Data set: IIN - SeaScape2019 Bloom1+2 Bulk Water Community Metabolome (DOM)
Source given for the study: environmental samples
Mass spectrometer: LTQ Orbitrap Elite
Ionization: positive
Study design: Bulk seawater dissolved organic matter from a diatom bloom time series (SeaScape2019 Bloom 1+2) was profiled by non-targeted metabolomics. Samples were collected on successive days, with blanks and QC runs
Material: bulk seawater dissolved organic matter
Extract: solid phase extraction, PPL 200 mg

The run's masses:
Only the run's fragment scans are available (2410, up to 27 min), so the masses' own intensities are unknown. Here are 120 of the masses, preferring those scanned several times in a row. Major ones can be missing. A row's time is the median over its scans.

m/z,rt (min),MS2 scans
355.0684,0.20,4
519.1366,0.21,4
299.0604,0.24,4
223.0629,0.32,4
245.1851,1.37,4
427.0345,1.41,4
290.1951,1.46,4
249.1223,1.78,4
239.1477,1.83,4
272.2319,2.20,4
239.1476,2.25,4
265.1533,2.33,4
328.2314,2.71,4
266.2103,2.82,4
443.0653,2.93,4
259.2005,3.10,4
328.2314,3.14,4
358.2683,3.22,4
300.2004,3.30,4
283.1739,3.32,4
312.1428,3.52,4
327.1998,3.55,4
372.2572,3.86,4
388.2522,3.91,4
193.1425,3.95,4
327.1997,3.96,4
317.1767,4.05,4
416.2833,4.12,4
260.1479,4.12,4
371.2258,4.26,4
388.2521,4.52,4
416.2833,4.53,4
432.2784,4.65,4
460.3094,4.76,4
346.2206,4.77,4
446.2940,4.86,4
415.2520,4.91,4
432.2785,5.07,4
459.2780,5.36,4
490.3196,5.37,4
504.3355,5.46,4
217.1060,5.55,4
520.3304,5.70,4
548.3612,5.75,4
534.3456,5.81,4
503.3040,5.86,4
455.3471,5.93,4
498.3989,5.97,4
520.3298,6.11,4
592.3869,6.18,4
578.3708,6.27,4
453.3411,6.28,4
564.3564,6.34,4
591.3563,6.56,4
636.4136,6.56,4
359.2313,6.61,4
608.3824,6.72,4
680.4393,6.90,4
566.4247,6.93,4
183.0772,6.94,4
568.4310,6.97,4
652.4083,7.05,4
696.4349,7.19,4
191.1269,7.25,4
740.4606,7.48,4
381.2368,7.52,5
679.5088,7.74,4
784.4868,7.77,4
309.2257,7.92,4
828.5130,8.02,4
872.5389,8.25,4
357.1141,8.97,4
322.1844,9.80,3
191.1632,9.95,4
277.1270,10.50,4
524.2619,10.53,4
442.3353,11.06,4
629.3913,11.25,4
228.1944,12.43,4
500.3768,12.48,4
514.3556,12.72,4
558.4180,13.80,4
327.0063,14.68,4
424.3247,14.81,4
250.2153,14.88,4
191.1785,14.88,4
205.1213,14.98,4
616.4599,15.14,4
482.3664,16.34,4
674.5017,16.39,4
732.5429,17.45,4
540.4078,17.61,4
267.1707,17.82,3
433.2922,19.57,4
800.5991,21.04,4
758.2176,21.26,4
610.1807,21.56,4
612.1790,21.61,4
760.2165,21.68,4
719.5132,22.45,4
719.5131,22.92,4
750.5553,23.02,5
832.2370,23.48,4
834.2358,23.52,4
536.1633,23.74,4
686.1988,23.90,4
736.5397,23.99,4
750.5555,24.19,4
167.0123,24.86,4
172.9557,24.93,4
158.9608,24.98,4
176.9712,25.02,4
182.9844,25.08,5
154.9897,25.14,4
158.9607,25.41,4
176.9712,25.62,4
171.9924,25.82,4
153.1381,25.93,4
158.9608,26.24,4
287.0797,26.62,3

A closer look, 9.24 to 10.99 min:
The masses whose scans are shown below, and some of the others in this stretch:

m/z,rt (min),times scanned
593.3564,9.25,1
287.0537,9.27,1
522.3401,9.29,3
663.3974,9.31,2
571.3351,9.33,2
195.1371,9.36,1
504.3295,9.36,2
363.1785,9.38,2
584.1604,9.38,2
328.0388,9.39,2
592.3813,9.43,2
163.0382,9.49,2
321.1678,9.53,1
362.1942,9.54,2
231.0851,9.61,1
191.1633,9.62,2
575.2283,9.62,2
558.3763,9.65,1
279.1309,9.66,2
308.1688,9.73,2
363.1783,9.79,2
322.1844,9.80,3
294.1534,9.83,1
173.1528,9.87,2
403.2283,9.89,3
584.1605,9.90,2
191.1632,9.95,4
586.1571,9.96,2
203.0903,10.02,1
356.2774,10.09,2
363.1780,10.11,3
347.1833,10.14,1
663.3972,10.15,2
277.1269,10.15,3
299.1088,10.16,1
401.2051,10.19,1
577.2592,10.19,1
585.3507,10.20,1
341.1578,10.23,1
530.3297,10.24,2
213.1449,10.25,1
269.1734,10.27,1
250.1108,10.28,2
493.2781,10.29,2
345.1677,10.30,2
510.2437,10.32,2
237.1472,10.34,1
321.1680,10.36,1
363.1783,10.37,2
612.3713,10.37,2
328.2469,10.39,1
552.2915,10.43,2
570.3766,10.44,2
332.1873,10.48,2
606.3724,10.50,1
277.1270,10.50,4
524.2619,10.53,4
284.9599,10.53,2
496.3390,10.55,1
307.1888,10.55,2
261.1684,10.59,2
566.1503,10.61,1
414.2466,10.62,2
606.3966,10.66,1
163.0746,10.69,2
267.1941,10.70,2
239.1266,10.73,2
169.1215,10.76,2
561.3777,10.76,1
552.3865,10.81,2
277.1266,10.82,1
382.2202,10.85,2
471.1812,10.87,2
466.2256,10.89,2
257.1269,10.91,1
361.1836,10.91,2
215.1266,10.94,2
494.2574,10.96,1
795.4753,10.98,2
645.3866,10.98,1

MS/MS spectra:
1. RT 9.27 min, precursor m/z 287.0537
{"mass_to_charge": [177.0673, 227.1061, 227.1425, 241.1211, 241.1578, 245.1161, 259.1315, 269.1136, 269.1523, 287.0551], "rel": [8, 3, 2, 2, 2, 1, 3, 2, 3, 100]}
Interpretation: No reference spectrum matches. No formula scored well.

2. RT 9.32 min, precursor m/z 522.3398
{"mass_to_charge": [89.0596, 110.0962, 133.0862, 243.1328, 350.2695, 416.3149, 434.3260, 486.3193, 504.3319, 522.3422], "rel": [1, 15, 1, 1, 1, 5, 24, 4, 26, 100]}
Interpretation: Tentative composition C29H48NO7+.
Peak formulas, by exact mass: m/z 522.3422 C29H48NO7+ precursor; m/z 504.3319 C29H46NO6+ loss of H2O; m/z 486.3193 C29H44NO5+ loss of 2 H2O; m/z 434.3260 C26H44NO4+ loss of C3H4O3; m/z 416.3149 C26H42NO3+; m/z 110.0962 C7H12N+

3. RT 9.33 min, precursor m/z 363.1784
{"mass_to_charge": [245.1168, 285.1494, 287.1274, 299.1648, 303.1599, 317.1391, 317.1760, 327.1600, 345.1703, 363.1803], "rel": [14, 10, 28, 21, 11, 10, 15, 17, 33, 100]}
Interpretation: The ion is C20H27O6+. A better scan would help confirm this.

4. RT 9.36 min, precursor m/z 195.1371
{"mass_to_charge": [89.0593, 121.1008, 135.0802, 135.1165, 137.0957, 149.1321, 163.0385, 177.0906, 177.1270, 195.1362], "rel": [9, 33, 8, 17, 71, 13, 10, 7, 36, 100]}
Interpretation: The ion is C12H19O2+.
Peak formulas, by exact mass: m/z 195.1362 C12H19O2+ precursor; m/z 177.1270 C12H17O+ loss of H2O; m/z 149.1321 C11H17+ loss of CH2O2; m/z 137.0957 C9H13O+ loss of C3H6O; m/z 135.1165 C10H15+ loss of C2H4O2; m/z 135.0802 C9H11O+ loss of C3H8O; m/z 121.1008 C9H13+ loss of C3H6O2

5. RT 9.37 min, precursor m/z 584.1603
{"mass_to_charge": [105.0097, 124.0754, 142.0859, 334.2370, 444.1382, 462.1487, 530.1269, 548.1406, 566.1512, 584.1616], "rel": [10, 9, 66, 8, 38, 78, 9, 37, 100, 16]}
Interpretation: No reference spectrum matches. No formula scored well. Mass differences fit H2O to 566.1512, 2 H2O to 548.1406. Fragments with one fitting formula: 142.0859 C7H12NO2+, 124.0754 C7H10NO+.

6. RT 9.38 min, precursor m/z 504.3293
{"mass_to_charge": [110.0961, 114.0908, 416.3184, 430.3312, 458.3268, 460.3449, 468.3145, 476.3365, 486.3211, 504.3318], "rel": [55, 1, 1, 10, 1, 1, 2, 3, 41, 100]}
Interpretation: The ion is C29H46NO6+.
Peak formulas, by exact mass: m/z 504.3318 C29H46NO6+ precursor; m/z 486.3211 C29H44NO5+ loss of H2O; m/z 476.3365 C28H46NO5+ loss of CO; m/z 430.3312 C27H44NO3+ loss of C2H2O3; m/z 110.0961 C7H12N+

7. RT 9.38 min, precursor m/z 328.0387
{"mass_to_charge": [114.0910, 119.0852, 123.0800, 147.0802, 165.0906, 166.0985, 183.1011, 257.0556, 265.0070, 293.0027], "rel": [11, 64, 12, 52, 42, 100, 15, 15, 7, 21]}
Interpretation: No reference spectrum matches. Tentative formulas, best first: C14H15ClNO4S+, score 0.14. Mass differences fit H2O + NH3 to 293.0027. Fragments with one fitting formula: 123.0800 C8H11O+, 119.0852 C9H11+, 114.0910 C6H12NO+.

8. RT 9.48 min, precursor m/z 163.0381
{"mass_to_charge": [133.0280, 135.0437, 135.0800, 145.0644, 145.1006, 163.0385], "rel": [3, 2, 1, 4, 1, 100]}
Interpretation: The ion is C9H7O3+.

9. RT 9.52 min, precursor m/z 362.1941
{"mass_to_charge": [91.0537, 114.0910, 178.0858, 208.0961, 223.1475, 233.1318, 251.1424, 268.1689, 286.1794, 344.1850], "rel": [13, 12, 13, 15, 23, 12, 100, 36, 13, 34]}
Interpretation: Likely formula C20H27NO5 ([M+H]+, ion C20H28NO5+).
Peak formulas, by exact mass: m/z 344.1850 C20H26NO4+ loss of H2O; m/z 286.1794 C18H24NO2+ loss of C2H4O3; m/z 268.1689 C18H22NO+ loss of C2H6O4; m/z 251.1424 C18H19O+; m/z 233.1318 C18H17+; m/z 223.1475 C17H19+; m/z 208.0961 C11H14NO3+; m/z 178.0858 C10H12NO2+; m/z 114.0910 C6H12NO+; m/z 91.0537 C7H7+

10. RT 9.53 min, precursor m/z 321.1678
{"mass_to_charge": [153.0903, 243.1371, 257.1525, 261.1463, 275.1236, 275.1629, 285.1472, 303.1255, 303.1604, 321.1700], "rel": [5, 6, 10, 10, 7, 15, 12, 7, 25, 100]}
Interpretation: Likely formula C18H24O5 ([M+H]+, ion C18H25O5+).
Peak formulas, by exact mass: m/z 321.1700 C18H25O5+ precursor; m/z 285.1472 C18H21O3+ loss of 2 H2O; m/z 275.1629 C17H23O3+ loss of CH2O2; m/z 257.1525 C17H21O2+ loss of CH2O2 + H2O; m/z 243.1371 C16H19O2+ loss of C2H6O3; m/z 153.0903 C9H13O2+

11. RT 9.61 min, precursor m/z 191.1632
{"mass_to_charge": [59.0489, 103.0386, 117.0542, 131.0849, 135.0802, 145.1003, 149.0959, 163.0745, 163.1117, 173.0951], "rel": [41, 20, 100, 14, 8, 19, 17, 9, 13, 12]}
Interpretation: Tentative composition C10H23O3+. The call may need more than this one scan.

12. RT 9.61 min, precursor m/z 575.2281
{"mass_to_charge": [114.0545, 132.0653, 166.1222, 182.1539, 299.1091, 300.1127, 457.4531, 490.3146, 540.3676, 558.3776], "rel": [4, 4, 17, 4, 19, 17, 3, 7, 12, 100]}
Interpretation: The ion is C24H40NaO14+. A better scan would help confirm this. Much of the strong signal is not assigned to this ion.

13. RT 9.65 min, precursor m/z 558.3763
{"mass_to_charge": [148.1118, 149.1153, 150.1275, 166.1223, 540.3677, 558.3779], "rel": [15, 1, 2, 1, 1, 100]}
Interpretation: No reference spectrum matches. No formula scored well. Fragments with one fitting formula: 166.1223 C10H16NO+, 150.1275 C10H16N+, 148.1118 C10H14N+.

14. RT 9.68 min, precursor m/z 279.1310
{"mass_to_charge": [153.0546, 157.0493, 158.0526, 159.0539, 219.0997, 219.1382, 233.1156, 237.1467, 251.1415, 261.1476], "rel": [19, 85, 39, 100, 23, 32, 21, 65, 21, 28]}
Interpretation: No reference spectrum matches. No formula scored well. Fragments with one fitting formula: 157.0493 C7H9O4+, 153.0546 C8H9O3+.

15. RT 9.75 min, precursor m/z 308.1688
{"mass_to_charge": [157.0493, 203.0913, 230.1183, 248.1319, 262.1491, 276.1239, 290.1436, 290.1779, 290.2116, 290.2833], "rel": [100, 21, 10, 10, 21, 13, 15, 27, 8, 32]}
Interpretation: Tentative composition C13H26NO7+. A better scan would help confirm this.

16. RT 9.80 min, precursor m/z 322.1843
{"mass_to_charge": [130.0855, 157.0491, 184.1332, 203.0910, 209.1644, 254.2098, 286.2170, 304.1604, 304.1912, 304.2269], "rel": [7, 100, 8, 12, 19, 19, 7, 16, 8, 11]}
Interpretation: Likely formula C14H24O7 ([M+NH4]+, ion C14H28NO7+). A better scan would help confirm this.
Peak formulas, by exact mass: m/z 203.0910 C9H15O5+; m/z 184.1332 C10H18NO2+; m/z 157.0491 C7H9O4+

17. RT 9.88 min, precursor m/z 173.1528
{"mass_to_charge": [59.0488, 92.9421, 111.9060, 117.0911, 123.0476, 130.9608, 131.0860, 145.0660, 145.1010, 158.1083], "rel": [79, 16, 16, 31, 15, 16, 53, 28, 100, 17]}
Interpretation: The ion is C10H21O2+.

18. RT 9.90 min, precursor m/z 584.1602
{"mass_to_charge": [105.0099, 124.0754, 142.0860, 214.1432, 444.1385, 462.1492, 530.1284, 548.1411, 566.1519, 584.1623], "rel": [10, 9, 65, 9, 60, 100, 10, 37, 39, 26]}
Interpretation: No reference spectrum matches. No formula scored well. Mass differences fit H2O to 566.1519, 2 H2O to 548.1411, 3 H2O to 530.1284. Fragments with one fitting formula: 142.0860 C7H12NO2+, 124.0754 C7H10NO+.

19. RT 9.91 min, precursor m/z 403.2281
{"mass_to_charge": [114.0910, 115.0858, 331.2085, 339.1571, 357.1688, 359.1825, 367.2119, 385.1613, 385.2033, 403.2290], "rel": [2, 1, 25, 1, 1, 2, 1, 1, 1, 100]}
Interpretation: Likely formula C18H36O8 ([M+Na]+, ion C18H36NaO8+). Likely class: Carboxylic acids and derivatives. A better scan would help confirm this.
Structure candidates for C18H36O8 [M+Na]+, most likely first: CCC(C)COCCOCCOCCOCCOCCOCCC(=O)O: 0.29; CCCCCOCCOCCOCCOCCOCCOCCC(=O)O: 0.20; CC(O)COC(C)COC(C)COC(C)COC(C)COCCC(=O)O: 0.03; other: 0.48
Peak formulas, by exact mass: m/z 403.2290 C18H36NaO8+ precursor; m/z 331.2085 C15H32NaO6+ loss of C3H4O2

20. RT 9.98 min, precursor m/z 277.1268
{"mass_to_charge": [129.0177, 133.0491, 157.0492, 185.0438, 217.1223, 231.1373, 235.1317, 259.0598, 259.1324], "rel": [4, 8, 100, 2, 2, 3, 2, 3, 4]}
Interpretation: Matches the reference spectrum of Triethyl citrate. Formula C12H20O7, ion [M+H]+, structure CCOC(=O)CC(O)(CC(=O)OCC)C(=O)OCC. Isomers are not excluded.
Peak formulas, by exact mass: m/z 157.0492 C7H9O4+; m/z 133.0491 C5H9O4+; m/z 129.0177 C5H5O4+

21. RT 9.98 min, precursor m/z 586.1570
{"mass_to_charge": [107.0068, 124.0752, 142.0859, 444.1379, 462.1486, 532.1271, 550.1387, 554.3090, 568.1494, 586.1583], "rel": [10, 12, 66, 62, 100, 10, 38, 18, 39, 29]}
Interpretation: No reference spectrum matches. No formula scored well. Mass differences fit 2 H2O to 550.1387, 3 H2O to 532.1271. Fragments with one fitting formula: 142.0859 C7H12NO2+, 124.0752 C7H10NO+.

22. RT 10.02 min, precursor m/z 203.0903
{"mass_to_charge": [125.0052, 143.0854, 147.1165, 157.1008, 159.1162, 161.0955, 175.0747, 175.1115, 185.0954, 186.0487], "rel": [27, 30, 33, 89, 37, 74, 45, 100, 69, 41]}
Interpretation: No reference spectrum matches. No formula scored well. Fragments with one fitting formula: 157.1008 C12H13+, 143.0854 C11H11+.

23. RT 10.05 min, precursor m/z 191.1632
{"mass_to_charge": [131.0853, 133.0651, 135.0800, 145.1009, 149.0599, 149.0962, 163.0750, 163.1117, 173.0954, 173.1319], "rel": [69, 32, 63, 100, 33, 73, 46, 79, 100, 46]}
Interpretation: Tentative composition C10H23O3+. A better scan would help confirm this.

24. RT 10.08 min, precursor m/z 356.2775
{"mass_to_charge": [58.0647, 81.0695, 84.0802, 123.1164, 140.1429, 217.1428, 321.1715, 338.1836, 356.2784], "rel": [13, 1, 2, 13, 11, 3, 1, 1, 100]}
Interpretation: The ion is C20H38NO4+.
Peak formulas, by exact mass: m/z 356.2784 C20H38NO4+ precursor; m/z 217.1428 C11H21O4+; m/z 140.1429 C9H18N+; m/z 123.1164 C9H15+; m/z 84.0802 C5H10N+; m/z 81.0695 C6H9+; m/z 58.0647 C3H8N+

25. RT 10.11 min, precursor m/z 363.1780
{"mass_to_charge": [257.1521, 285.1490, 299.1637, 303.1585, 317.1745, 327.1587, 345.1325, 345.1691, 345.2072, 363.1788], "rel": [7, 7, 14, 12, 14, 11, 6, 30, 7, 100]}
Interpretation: Likely formula C20H26O6 ([M+H]+, ion C20H27O6+).
Peak formulas, by exact mass: m/z 363.1788 C20H27O6+ precursor; m/z 345.1691 C20H25O5+ loss of H2O; m/z 327.1587 C20H23O4+ loss of 2 H2O; m/z 317.1745 C19H25O4+ loss of CH2O2; m/z 303.1585 C18H23O4+ loss of C2H4O2; m/z 299.1637 C19H23O3+ loss of CH2O2 + H2O; m/z 257.1521 C17H21O2+

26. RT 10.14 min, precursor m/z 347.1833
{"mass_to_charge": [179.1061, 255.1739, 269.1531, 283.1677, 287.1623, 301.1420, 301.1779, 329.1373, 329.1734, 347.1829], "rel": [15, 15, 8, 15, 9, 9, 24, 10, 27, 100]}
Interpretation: The ion is C20H27O5+.
Peak formulas, by exact mass: m/z 347.1829 C20H27O5+ precursor; m/z 329.1734 C20H25O4+ loss of H2O; m/z 301.1779 C19H25O3+ loss of CH2O2; m/z 301.1420 C18H21O4+ loss of C2H6O; m/z 287.1623 C18H23O3+ loss of C2H4O2; m/z 283.1677 C19H23O2+ loss of CH2O2 + H2O; m/z 269.1531 C18H21O2+ loss of C2H6O3; m/z 255.1739 C18H23O+ loss of C2H4O4; m/z 179.1061 C11H15O2+

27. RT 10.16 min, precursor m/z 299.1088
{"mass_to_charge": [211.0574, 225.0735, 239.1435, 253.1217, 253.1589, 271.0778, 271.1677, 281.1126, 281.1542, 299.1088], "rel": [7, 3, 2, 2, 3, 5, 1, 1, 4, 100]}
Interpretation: Comes out with scan 20, and together they fit one molecule, C12H20O7, as [M+H]+ there and [M+Na]+ here. That would make the ion C12H20NaO7+.

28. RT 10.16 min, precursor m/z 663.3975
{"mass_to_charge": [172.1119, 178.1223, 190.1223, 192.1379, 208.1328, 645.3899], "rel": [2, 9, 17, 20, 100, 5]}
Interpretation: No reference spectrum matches. Tentative formulas, best first: C39H55N2O7+, score 0.57. Top candidate: [M+H]+ of C39H54N2O7. If C39H55N2O7+: assigned ions: 645.3899 C39H53N2O6+, 208.1328 C12H18NO2+, 192.1379 C12H18NO+, 190.1223 C12H16NO+, 178.1223 C11H16NO+.

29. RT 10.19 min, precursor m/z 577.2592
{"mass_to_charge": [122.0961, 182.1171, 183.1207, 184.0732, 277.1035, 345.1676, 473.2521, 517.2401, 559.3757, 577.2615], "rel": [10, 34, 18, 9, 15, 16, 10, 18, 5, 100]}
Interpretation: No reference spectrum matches. No formula scored well. Mass differences fit C2H4O2 to 517.2401. Fragments with one fitting formula: 122.0961 C8H12N+.

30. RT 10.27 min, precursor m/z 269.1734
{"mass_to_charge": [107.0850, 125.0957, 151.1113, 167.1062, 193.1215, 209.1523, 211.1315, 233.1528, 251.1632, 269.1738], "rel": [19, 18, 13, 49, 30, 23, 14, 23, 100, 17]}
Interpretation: The ion is C15H25O4+.
Peak formulas, by exact mass: m/z 269.1738 C15H25O4+ precursor; m/z 251.1632 C15H23O3+ loss of H2O; m/z 233.1528 C15H21O2+ loss of 2 H2O; m/z 211.1315 C12H19O3+ loss of C3H6O; m/z 209.1523 C13H21O2+ loss of C2H4O2; m/z 193.1215 C12H17O2+ loss of C3H8O2; m/z 167.1062 C10H15O2+; m/z 151.1113 C10H15O+; m/z 125.0957 C8H13O+; m/z 107.0850 C8H11+

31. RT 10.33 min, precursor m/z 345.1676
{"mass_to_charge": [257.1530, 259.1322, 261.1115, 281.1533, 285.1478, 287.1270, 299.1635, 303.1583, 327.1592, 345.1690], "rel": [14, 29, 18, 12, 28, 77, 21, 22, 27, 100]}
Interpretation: The ion is C20H25O5+.
Peak formulas, by exact mass: m/z 345.1690 C20H25O5+ precursor; m/z 327.1592 C20H23O4+ loss of H2O; m/z 303.1583 C18H23O4+ loss of C2H2O; m/z 299.1635 C19H23O3+ loss of CH2O2; m/z 287.1270 C17H19O4+ loss of C3H6O; m/z 285.1478 C18H21O3+ loss of C2H4O2; m/z 281.1533 C19H21O2+ loss of CH2O2 + H2O; m/z 261.1115 C15H17O4+ loss of C5H8O; m/z 259.1322 C16H19O3+ loss of C4H6O2; m/z 257.1530 C17H21O2+ loss of C3H4O3

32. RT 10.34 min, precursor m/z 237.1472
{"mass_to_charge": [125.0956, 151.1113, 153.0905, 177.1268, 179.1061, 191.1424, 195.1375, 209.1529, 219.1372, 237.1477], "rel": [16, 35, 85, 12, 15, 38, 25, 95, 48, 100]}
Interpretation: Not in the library, but it fragments like a known compound (C=CCc1cc(OC)c(O)cc1C) offset by +58.0419 = +C3H6O. So [M+H]+ of C14H20O3. The scaffold is a hypothesis.
Peak formulas, by exact mass: m/z 237.1477 C14H21O3+ precursor; m/z 219.1372 C14H19O2+ loss of H2O; m/z 209.1529 C13H21O2+ loss of CO; m/z 195.1375 C12H19O2+ loss of C2H2O; m/z 191.1424 C13H19O+ loss of CH2O2; m/z 179.1061 C11H15O2+ loss of C3H6O; m/z 177.1268 C12H17O+ loss of C2H4O2; m/z 153.0905 C9H13O2+ loss of C5H8O; m/z 151.1113 C10H15O+ loss of C4H6O2

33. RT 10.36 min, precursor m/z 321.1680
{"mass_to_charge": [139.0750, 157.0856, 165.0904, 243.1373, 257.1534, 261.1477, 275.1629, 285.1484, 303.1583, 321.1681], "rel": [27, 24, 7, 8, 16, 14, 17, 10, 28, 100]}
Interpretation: The ion is C18H25O5+.
Peak formulas, by exact mass: m/z 321.1681 C18H25O5+ precursor; m/z 303.1583 C18H23O4+ loss of H2O; m/z 285.1484 C18H21O3+ loss of 2 H2O; m/z 275.1629 C17H23O3+ loss of CH2O2; m/z 261.1477 C16H21O3+ loss of C2H4O2; m/z 257.1534 C17H21O2+ loss of CH2O2 + H2O; m/z 243.1373 C16H19O2+ loss of C2H6O3; m/z 165.0904 C10H13O2+; m/z 157.0856 C8H13O3+; m/z 139.0750 C8H11O2+

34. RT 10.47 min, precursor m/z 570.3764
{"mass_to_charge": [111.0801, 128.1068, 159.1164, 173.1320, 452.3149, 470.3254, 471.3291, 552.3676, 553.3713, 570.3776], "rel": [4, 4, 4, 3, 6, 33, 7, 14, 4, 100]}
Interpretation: The ion is C34H52NO6+.
Peak formulas, by exact mass: m/z 570.3776 C34H52NO6+ precursor; m/z 552.3676 C34H50NO5+ loss of H2O; m/z 470.3254 C29H44NO4+; m/z 452.3149 C29H42NO3+; m/z 173.1320 C13H17+; m/z 159.1164 C12H15+; m/z 128.1068 C7H14NO+; m/z 111.0801 C7H11O+

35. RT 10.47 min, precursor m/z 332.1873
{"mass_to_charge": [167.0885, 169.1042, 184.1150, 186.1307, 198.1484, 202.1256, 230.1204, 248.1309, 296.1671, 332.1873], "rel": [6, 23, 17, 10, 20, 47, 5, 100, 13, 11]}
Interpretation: Likely formula C16H29NO4S ([M+H]+, ion C16H30NO4S+).
Peak formulas, by exact mass: m/z 332.1873 C16H30NO4S+ precursor; m/z 296.1671 C16H26NO2S+ loss of 2 H2O; m/z 248.1309 C11H22NO3S+ loss of C5H8O; m/z 230.1204 C11H20NO2S+; m/z 202.1256 C10H20NOS+; m/z 198.1484 C11H20NO2+; m/z 186.1307 C10H20NS+; m/z 184.1150 C10H18NS+; m/z 169.1042 C10H17S+; m/z 167.0885 C10H15S+

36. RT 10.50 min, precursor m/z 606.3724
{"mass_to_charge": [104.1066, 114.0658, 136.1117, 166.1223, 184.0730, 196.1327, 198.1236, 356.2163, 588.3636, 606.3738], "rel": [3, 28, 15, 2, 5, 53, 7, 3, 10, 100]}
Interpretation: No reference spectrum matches. Tentative formulas, best first: C32H52N3O8+, score 0.68. Top candidate: [M+H]+ of C32H51N3O8. If C32H52N3O8+: peaks explained: 588.3636 C32H50N3O7+, 356.2163 C17H30N3O5+, 198.1236 C9H16N3O2+, 196.1327 C11H18NO2+, 136.1117 C9H14N+, 114.0658 C4H8N3O+, 104.1066 C5H14NO+. Mass differences fit H2O to 588.3636.

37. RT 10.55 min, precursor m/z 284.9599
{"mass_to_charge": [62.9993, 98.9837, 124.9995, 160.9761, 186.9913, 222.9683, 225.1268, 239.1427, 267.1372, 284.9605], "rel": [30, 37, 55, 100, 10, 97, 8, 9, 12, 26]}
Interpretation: C6H12Cl3O4P, [M+H]+: Tris(2-chloroethyl) phosphate or an isomer (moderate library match). O=P(OCCCl)(OCCCl)OCCCl

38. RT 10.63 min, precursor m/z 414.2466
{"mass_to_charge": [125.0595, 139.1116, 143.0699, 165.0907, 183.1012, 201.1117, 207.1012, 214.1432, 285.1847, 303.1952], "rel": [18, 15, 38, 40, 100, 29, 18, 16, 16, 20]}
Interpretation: Likely formula C21H35NO7 ([M+H]+, ion C21H36NO7+).
Peak formulas, by exact mass: m/z 303.1952 C19H27O3+; m/z 285.1847 C19H25O2+; m/z 214.1432 C11H20NO3+; m/z 207.1012 C12H15O3+; m/z 201.1117 C10H17O4+; m/z 183.1012 C10H15O3+; m/z 165.0907 C10H13O2+; m/z 143.0699 C7H11O3+; m/z 139.1116 C9H15O+; m/z 125.0595 C7H9O2+

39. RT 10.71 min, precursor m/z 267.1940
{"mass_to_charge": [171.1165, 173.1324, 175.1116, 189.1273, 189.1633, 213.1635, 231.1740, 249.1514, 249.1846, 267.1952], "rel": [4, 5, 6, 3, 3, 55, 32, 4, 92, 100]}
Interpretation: The ion is C16H27O3+.
Peak formulas, by exact mass: m/z 267.1952 C16H27O3+ precursor; m/z 249.1846 C16H25O2+ loss of H2O; m/z 231.1740 C16H23O+ loss of 2 H2O; m/z 213.1635 C16H21+ loss of 3 H2O; m/z 173.1324 C13H17+; m/z 171.1165 C13H15+

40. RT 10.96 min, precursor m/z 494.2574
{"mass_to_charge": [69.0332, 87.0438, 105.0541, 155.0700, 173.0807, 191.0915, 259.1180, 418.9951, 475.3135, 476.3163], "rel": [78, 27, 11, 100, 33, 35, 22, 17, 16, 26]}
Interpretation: Tentative composition C22H40NO11+.
Peak formulas, by exact mass: m/z 191.0915 C8H15O5+; m/z 173.0807 C8H13O4+; m/z 155.0700 C8H11O3+; m/z 105.0541 C4H9O3+; m/z 87.0438 C4H7O2+; m/z 69.0332 C4H5O+

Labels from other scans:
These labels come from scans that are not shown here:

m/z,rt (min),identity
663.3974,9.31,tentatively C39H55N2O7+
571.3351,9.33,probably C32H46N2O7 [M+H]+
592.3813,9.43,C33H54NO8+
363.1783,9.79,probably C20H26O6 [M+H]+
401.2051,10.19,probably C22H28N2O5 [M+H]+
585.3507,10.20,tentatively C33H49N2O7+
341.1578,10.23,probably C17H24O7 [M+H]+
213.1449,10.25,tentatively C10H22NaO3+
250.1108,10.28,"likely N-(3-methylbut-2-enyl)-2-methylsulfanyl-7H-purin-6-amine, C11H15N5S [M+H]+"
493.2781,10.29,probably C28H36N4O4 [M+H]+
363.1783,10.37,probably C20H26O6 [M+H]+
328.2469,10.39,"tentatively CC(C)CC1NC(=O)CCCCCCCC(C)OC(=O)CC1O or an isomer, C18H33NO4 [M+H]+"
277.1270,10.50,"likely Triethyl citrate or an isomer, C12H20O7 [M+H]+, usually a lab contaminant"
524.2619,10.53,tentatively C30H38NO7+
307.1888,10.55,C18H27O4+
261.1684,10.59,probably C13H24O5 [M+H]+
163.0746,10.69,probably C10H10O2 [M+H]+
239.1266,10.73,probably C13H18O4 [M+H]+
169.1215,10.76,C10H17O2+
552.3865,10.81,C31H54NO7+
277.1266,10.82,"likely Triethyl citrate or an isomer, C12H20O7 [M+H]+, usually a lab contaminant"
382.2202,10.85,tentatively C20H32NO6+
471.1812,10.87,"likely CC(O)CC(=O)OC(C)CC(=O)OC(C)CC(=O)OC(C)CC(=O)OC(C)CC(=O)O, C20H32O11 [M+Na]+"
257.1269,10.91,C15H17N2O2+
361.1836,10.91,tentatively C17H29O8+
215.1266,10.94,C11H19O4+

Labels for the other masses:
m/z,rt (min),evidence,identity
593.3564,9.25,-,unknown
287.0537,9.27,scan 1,unknown
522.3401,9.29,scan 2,tentatively C29H48NO7+
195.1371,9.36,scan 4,C12H19O2+
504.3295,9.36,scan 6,C29H46NO6+
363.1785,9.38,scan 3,probably C20H27O6+
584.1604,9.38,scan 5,unknown
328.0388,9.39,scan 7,unknown
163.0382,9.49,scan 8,probably C9H7O3+
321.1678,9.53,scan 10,probably C18H24O5 [M+H]+
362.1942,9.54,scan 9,probably C20H27NO5 [M+H]+
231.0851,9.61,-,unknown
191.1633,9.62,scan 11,tentatively C10H23O3+
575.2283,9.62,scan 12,probably C24H40NaO14+ (the spectrum may be mixed)
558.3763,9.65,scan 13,unknown
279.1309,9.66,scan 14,unknown
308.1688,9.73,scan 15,tentatively C13H26NO7+
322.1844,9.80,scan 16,probably C14H24O7 [M+NH4]+
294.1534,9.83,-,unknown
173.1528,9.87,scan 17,probably C10H21O2+
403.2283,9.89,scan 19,probably C18H36O8 [M+Na]+
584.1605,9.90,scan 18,unknown
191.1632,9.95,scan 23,tentatively C10H23O3+
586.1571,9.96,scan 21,unknown
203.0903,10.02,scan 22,unknown
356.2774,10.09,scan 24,C20H38NO4+
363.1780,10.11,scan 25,probably C20H26O6 [M+H]+
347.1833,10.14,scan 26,C20H27O5+
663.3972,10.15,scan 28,unknown
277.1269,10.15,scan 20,"putatively Triethyl citrate, C12H20O7 [M+H]+, usually a lab contaminant"
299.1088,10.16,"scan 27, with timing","probably [M+Na]+ of the molecule that gives 277.1269 (putatively Triethyl citrate), usually a lab contaminant"
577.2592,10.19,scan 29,unknown
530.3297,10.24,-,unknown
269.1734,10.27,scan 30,C15H25O4+
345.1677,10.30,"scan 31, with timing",probably [M+H-H2O]+ of the molecule that gives 363.1783 (C20H26O6)
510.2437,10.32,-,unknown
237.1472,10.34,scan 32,probably C14H20O3 [M+H]+
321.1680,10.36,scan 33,C18H25O5+
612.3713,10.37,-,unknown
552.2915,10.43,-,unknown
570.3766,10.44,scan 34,C34H52NO6+
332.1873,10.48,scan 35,probably C16H29NO4S [M+H]+
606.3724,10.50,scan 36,unknown
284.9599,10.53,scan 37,"tentatively Tris(2-chloroethyl) phosphate or an isomer, C6H12Cl3O4P [M+H]+, usually a lab contaminant"
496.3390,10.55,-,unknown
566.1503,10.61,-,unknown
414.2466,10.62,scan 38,probably C21H35NO7 [M+H]+
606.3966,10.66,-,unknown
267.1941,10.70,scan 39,C16H27O3+
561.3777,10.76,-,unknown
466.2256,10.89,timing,probably [M+NH4]+ of the molecule that gives 471.1812 (C20H32O11)
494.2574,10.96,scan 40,tentatively C22H40NO11+
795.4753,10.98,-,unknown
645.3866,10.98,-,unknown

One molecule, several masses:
- At 10.15 min, 2 masses probably come from one molecule, putatively Triethyl citrate (C12H20O7), usually a lab contaminant: 277.1269 [M+H]+ and 299.1088 [M+Na]+.
- At 10.37 min, 2 masses probably come from one molecule, C20H26O6: 363.1783 [M+H]+ and 345.1677 [M+H-H2O]+.
- At 10.87 min, 2 masses probably come from one molecule, likely CC(O)CC(=O)OC(C)CC(=O)OC(C)CC(=O)OC(C)CC(=O)OC(C)CC(=O)O (C20H32O11): 471.1812 [M+Na]+ and 466.2256 [M+NH4]+.